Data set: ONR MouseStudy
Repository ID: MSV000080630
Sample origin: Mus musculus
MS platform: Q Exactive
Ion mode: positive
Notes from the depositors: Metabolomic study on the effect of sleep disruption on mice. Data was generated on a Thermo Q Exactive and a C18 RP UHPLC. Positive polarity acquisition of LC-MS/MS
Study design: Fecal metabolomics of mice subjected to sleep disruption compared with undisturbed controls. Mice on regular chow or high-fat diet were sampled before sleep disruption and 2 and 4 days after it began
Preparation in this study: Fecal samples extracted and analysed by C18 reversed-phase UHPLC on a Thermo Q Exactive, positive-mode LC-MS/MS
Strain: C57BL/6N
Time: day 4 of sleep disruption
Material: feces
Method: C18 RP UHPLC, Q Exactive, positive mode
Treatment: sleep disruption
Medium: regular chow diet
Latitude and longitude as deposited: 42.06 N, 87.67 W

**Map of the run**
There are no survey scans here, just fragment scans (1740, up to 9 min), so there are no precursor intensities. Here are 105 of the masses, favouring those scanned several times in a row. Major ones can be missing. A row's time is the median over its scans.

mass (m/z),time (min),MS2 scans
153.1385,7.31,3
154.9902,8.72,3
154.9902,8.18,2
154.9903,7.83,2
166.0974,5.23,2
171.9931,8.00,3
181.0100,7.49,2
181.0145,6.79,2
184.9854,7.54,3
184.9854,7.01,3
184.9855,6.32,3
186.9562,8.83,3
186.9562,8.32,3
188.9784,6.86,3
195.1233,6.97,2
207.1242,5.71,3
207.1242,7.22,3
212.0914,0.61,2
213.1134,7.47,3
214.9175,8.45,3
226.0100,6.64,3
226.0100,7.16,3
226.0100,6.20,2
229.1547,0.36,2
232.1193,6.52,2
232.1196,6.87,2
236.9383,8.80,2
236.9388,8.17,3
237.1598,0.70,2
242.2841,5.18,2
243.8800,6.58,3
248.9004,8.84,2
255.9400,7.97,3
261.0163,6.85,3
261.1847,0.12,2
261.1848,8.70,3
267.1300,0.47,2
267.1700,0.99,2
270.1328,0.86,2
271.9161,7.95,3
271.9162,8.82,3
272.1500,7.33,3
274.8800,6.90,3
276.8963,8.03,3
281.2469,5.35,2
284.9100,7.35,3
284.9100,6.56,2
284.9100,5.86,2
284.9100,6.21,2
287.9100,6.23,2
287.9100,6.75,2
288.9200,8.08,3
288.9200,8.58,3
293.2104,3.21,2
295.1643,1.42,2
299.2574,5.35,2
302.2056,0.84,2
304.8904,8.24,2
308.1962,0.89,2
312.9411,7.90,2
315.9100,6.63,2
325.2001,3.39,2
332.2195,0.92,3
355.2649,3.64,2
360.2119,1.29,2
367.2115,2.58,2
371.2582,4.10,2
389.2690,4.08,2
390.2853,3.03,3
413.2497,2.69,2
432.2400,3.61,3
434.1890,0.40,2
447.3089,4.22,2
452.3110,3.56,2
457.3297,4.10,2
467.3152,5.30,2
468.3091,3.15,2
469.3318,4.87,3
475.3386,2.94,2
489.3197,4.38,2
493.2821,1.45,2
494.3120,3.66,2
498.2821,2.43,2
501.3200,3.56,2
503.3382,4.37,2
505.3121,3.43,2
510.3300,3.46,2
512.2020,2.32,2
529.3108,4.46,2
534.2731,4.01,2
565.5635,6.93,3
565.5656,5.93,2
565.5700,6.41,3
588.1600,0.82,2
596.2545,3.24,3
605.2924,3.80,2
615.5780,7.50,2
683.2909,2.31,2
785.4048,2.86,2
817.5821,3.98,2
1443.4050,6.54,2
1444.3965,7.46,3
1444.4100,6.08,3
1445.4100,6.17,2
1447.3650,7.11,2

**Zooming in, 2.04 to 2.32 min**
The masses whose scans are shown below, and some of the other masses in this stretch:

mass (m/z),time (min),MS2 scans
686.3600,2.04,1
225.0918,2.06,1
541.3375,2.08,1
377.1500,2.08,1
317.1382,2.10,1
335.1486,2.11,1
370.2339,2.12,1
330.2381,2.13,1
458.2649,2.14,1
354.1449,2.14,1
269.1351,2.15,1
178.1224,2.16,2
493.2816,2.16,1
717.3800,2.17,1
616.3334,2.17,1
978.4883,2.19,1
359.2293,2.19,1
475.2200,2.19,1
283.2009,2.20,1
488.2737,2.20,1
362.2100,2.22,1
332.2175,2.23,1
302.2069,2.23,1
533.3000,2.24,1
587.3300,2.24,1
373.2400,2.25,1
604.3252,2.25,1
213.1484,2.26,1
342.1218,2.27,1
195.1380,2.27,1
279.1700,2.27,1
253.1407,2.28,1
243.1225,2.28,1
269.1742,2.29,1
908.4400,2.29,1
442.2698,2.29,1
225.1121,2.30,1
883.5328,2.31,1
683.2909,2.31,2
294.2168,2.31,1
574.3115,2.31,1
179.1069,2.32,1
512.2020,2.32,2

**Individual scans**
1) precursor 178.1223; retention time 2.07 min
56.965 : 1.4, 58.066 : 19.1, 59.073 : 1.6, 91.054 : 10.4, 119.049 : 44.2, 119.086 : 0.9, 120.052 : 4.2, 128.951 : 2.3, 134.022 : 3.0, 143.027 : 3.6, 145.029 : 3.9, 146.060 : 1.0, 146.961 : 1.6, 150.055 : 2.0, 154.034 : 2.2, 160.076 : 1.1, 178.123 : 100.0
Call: Composition C11H16NO+; not identified further. This scan alone may not settle the call. (p = 0.98).
Chance of each structure for C11H16NO [M]+: 0.07 (3-formylphenyl)methyl-trimethylazanium, C[N+](C)(C)Cc1cccc(C=O)c1; 0.04 (2-formylphenyl)methyl-trimethylazanium, C[N+](C)(C)Cc1ccccc1C=O; 0.89 not listed

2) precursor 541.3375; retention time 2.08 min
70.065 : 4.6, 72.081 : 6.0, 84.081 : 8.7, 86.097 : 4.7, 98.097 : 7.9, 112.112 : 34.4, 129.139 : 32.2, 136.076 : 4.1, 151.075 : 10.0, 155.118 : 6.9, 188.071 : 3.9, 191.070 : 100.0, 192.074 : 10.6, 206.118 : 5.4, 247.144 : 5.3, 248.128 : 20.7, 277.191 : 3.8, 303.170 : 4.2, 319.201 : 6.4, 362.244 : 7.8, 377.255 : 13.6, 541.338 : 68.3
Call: C30H45N4O5+; most likely C30H44N4O5 as [M+H]+. No structure assigned. (p = 0.90)

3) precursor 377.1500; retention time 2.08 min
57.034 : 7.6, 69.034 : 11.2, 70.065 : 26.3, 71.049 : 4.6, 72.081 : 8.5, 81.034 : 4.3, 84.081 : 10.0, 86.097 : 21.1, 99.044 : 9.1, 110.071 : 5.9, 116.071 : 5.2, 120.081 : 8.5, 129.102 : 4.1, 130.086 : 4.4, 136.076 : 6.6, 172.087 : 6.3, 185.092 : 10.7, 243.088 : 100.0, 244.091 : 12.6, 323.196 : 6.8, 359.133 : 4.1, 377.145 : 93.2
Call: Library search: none. No confident formula. Low-mass fragments fit 99.044 C5H7O2+, 86.097 C5H12N+, 84.081 C5H10N+, 70.065 C4H8N+, 69.034 C4H5O+.

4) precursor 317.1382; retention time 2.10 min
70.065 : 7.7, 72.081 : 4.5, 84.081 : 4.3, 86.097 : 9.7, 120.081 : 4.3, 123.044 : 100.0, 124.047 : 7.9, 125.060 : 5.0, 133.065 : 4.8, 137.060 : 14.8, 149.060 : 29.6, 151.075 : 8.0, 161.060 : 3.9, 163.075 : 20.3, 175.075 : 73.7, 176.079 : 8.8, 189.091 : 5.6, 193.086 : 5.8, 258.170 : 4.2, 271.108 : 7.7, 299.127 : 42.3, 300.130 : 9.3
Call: Fragments: 299.127 C18H19O4+, 175.075 C11H11O2+, 149.060 C9H9O2+, 123.044 C7H7O2+. Ion formula probably C18H21O5+. (p = 0.72)

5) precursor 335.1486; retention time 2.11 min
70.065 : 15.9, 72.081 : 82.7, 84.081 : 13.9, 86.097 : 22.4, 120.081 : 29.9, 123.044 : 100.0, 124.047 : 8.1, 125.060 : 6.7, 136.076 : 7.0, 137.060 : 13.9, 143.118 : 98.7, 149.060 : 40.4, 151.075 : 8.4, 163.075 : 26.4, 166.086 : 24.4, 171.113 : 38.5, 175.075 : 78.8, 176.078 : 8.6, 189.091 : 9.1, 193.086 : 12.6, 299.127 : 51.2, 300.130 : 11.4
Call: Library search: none. No confident formula. Neutral losses: 2 H2O to 299.127. Low-mass fragments fit 171.113 C8H15N2O2+, 120.081 C8H10N+, 86.097 C5H12N+, 72.081 C4H10N+, 70.065 C4H8N+.

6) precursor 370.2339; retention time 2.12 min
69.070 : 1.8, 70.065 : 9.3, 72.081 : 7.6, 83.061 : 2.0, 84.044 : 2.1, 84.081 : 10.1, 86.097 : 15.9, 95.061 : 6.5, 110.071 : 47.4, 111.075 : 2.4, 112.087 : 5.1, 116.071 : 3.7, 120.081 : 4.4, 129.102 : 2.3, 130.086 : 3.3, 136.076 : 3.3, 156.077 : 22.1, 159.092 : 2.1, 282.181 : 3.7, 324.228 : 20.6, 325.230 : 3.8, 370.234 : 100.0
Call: Ion formula probably C18H32N3O5+. This scan alone may not settle the call. (p = 0.77)

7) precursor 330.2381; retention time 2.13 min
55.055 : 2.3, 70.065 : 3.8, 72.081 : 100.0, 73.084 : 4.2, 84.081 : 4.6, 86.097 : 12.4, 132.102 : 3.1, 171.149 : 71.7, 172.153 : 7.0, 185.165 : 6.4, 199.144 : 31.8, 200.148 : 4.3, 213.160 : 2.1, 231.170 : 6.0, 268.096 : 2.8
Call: Peaks explained: 199.144 C10H19N2O2+, 171.149 C9H19N2O+, 72.081 C4H10N+. C16H32N3O4+; most likely C16H31N3O4 as [M+H]+. No structure assigned. (p = 0.99).
Chance of each structure for C16H31N3O4 [M+H]+: 0.29 Val-Val-Leu, CC(C)CC(NC(=O)C(NC(=O)C(N)C(C)C)C(C)C)C(=O)O; 0.18 Val-Val-Ile, CCC(C)C(NC(=O)C(NC(=O)C(N)C(C)C)C(C)C)C(=O)O; 0.53 not listed

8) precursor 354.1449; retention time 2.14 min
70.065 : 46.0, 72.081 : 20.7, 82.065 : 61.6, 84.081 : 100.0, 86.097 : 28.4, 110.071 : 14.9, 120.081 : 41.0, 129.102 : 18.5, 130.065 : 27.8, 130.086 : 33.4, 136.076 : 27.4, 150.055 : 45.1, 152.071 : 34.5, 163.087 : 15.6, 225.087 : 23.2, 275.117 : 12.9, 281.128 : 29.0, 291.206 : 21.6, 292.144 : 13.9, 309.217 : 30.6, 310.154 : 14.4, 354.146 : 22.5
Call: Assigned ions: 84.081 C5H10N+, 82.065 C5H8N+. [M+H]+ of C19H19N3O4; best candidate, uncertain: Cc1ncc(CO)c(C2NC(C(=O)O)Cc3c2[nH]c2ccccc32)c1O. (p = 0.51).
Chance of each structure for C19H19N3O4 [M+H]+: 0.51 Cc1ncc(CO)c(C2NC(C(=O)O)Cc3c2[nH]c2ccccc32)c1O; 0.49 not listed

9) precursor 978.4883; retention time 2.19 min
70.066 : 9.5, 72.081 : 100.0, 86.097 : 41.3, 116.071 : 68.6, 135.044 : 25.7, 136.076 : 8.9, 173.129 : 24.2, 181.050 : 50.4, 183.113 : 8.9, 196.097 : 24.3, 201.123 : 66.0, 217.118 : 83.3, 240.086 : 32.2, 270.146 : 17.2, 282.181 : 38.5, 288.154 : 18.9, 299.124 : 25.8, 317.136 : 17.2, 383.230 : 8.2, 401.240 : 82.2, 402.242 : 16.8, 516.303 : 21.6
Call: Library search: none. No confident formula. Low-mass fragments fit 173.129 C8H17N2O2+, 116.071 C5H10NO2+, 86.097 C5H12N+, 72.081 C4H10N+, 70.066 C4H8N+.

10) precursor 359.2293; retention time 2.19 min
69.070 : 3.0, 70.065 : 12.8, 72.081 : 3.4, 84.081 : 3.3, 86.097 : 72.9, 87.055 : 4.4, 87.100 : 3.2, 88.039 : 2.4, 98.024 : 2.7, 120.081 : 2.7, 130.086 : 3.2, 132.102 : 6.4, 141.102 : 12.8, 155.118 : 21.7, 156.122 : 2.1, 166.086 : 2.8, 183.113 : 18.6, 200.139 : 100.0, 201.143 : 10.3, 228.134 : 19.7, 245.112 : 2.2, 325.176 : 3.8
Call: Fragment formulas: 200.139 C9H18N3O2+, 86.097 C5H12N+. [M+H]+ of C16H30N4O5; a weak lead is Asn-Leu-Ile, CCC(C)C(NC(=O)C(CC(C)C)NC(=O)C(N)CC(N)=O)C(=O)O or something close to it. (p = 0.52) Likely class: Polypeptides.

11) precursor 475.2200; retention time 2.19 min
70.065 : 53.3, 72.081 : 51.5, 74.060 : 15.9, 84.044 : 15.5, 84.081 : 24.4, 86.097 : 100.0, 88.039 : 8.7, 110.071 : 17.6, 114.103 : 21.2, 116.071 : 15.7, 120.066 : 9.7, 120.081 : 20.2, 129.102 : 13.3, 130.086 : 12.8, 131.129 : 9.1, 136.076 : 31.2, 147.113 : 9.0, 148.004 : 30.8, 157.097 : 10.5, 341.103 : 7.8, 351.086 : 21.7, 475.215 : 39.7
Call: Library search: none. No confident formula. Low-mass fragments fit 120.081 C8H10N+, 86.097 C5H12N+, 84.081 C5H10N+, 72.081 C4H10N+, 70.065 C4H8N+.

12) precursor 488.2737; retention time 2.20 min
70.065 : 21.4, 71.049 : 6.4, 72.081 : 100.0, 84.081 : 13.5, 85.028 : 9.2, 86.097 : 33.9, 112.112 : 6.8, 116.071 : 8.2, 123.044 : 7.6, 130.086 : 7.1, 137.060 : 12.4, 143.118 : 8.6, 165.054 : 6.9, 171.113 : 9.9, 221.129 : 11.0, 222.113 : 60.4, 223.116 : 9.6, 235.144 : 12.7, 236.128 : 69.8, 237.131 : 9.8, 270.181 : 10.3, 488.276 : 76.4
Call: Assigned ions: 236.128 C13H18NO3+, 222.113 C12H16NO3+, 72.081 C4H10N+. Composition C26H38N3O6+; not identified further. (p = 0.99)

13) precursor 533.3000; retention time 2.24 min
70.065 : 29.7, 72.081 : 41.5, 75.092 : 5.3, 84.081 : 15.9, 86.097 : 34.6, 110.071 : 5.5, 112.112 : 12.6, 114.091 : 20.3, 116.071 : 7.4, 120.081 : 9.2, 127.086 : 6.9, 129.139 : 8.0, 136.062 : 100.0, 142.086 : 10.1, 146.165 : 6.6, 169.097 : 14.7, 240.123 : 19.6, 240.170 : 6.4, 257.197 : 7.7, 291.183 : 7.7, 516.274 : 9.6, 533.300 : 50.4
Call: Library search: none. Formula candidates: C22H39F2N8O5+, score 0.49. Low-mass fragments fit 136.062 C5H6N5+, 114.091 C6H12NO+, 86.097 C5H12N+, 72.081 C4H10N+, 70.065 C4H8N+.

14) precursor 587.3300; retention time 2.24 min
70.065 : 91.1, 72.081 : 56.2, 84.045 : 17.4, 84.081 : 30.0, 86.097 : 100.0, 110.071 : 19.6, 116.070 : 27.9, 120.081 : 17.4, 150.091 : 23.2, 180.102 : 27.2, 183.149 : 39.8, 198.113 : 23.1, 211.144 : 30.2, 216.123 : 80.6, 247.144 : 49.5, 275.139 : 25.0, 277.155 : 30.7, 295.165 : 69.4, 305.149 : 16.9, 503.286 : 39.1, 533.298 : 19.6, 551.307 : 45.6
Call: Ion formula probably C27H47N4O10+. Another ion of the same compound would help confirm this. (p = 0.51)

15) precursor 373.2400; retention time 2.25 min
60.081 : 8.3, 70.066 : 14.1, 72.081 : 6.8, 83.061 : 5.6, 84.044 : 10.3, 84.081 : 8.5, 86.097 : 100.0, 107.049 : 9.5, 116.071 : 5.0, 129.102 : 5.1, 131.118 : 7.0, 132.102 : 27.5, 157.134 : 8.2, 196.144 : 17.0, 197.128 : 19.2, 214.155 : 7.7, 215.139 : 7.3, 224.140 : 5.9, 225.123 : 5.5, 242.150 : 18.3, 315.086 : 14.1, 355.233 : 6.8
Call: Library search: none. No confident formula. Low-mass fragments fit 86.097 C5H12N+, 84.081 C5H10N+, 84.044 C4H6NO+, 70.066 C4H8N+, 60.081 C3H10N+.

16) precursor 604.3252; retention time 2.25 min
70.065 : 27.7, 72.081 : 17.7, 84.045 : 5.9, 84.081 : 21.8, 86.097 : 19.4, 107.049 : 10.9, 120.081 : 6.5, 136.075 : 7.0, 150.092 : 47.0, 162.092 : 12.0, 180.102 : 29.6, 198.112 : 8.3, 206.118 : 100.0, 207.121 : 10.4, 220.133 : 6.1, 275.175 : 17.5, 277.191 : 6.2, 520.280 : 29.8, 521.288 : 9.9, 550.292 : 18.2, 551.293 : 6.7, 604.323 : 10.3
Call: Fragments: 520.280 C30H38N3O5+, 206.118 C12H16NO2+, 150.092 C9H12NO+. Ion formula probably C31H46N3O9+. (p = 0.59).
Chance of each structure for C31H45N3O9 [M+H]+: 0.14 O=C(CCc1ccc(O)cc1)NCCCN(CCCCNCC(=O)C(O)C(O)C(O)CO)C(=O)CCc1ccc(O)cc1 (in silico); 0.86 not listed

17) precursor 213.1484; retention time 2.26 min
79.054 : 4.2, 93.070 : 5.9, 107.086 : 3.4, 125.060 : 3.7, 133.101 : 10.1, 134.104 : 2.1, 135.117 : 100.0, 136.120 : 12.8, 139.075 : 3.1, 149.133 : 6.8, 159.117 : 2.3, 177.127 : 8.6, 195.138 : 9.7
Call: Assigned ions: 195.138 C12H19O2+, 177.127 C12H17O+, 135.117 C10H15+, 133.101 C10H13+. Composition C12H21O3+; not identified further. (p = 1.00)

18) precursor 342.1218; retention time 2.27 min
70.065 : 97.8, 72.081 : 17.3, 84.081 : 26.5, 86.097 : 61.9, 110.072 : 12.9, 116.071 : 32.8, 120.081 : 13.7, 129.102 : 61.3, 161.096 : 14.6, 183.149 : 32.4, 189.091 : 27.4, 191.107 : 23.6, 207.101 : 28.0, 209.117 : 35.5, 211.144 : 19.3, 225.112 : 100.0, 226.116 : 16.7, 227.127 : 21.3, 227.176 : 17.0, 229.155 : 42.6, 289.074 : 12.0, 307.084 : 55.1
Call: Ion formula probably C12H24NO8S+. This scan alone may not settle the call. Much of the strong signal is not assigned to this ion.

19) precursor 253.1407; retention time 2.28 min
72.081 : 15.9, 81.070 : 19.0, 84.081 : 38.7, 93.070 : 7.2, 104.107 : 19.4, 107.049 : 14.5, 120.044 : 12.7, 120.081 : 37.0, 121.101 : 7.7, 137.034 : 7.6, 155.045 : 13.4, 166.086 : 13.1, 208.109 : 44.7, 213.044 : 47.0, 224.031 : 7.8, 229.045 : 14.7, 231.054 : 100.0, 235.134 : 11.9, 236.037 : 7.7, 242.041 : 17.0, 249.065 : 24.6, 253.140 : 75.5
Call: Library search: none. No confident formula. Low-mass fragments fit 120.081 C8H10N+, 104.107 C5H14NO+, 84.081 C5H10N+, 81.070 C6H9+, 72.081 C4H10N+.

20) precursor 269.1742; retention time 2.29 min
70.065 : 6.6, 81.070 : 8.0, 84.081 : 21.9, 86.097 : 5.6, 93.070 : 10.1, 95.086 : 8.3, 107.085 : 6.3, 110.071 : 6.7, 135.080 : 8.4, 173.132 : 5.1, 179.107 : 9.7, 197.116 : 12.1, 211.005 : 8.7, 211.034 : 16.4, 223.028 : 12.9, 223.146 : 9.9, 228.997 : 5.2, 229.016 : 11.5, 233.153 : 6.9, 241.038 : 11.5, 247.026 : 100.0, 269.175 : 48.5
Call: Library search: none. No confident formula. Low-mass fragments fit 110.071 C5H8N3+, 95.086 C7H11+, 93.070 C7H9+, 84.081 C5H10N+, 81.070 C6H9+.

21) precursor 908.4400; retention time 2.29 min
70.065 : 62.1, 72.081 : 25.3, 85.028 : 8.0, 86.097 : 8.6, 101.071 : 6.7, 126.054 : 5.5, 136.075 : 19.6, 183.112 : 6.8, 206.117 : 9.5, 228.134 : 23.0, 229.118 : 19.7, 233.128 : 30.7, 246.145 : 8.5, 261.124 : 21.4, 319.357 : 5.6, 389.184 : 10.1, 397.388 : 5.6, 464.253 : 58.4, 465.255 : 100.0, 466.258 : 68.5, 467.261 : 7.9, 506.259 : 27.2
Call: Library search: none. No confident formula. Low-mass fragments fit 101.071 C4H9N2O+, 86.097 C5H12N+, 85.028 C4H5O2+, 72.081 C4H10N+, 70.065 C4H8N+.

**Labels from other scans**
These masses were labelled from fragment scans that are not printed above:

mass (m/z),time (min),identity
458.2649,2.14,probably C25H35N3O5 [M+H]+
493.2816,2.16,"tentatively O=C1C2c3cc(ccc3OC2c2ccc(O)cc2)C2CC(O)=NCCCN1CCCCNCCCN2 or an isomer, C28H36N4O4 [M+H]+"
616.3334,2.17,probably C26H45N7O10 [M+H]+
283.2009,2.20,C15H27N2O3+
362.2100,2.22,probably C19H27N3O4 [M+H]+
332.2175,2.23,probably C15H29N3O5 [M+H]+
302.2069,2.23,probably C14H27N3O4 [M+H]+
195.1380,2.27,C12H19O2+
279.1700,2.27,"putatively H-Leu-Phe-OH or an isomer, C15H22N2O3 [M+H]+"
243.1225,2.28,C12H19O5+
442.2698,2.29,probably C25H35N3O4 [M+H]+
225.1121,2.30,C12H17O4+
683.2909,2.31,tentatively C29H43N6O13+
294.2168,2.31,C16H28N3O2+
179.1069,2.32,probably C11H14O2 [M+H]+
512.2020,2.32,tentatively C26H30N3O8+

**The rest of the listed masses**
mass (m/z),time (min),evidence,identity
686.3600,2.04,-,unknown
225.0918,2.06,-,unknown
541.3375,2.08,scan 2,probably C30H44N4O5 [M+H]+
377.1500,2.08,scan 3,unknown
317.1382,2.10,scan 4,tentatively C18H21O5+
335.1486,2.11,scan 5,unknown
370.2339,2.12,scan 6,tentatively C18H32N3O5+
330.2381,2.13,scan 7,probably C16H31N3O4 [M+H]+
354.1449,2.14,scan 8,"tentatively Cc1ncc(CO)c(C2NC(C(=O)O)Cc3c2[nH]c2ccccc32)c1O, C19H19N3O4 [M+H]+"
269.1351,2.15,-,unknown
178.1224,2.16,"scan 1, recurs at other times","probably C11H16NO+ (perhaps background, or a peak's tail)"
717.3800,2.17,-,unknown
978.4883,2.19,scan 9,unknown
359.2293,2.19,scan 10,"tentatively Asn-Leu-Ile or an isomer, C16H30N4O5 [M+H]+"
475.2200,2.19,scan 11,unknown
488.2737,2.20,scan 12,C26H38N3O6+
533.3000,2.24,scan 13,unknown
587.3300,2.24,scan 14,tentatively C27H47N4O10+
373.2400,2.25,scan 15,unknown
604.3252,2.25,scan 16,tentatively C31H46N3O9+
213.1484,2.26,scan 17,C12H21O3+
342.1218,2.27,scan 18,tentatively C12H24NO8S+ (the spectrum may be mixed)
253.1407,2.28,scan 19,unknown
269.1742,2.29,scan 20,unknown
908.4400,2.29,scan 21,unknown
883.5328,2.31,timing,probably [2M+H]+ of the molecule that gives 442.2698 (C25H35N3O4)
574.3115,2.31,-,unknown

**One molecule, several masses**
- At 2.29 min, 2 masses probably come from one molecule, C25H35N3O4: 442.2698 [M+H]+ and 883.5328 [2M+H]+.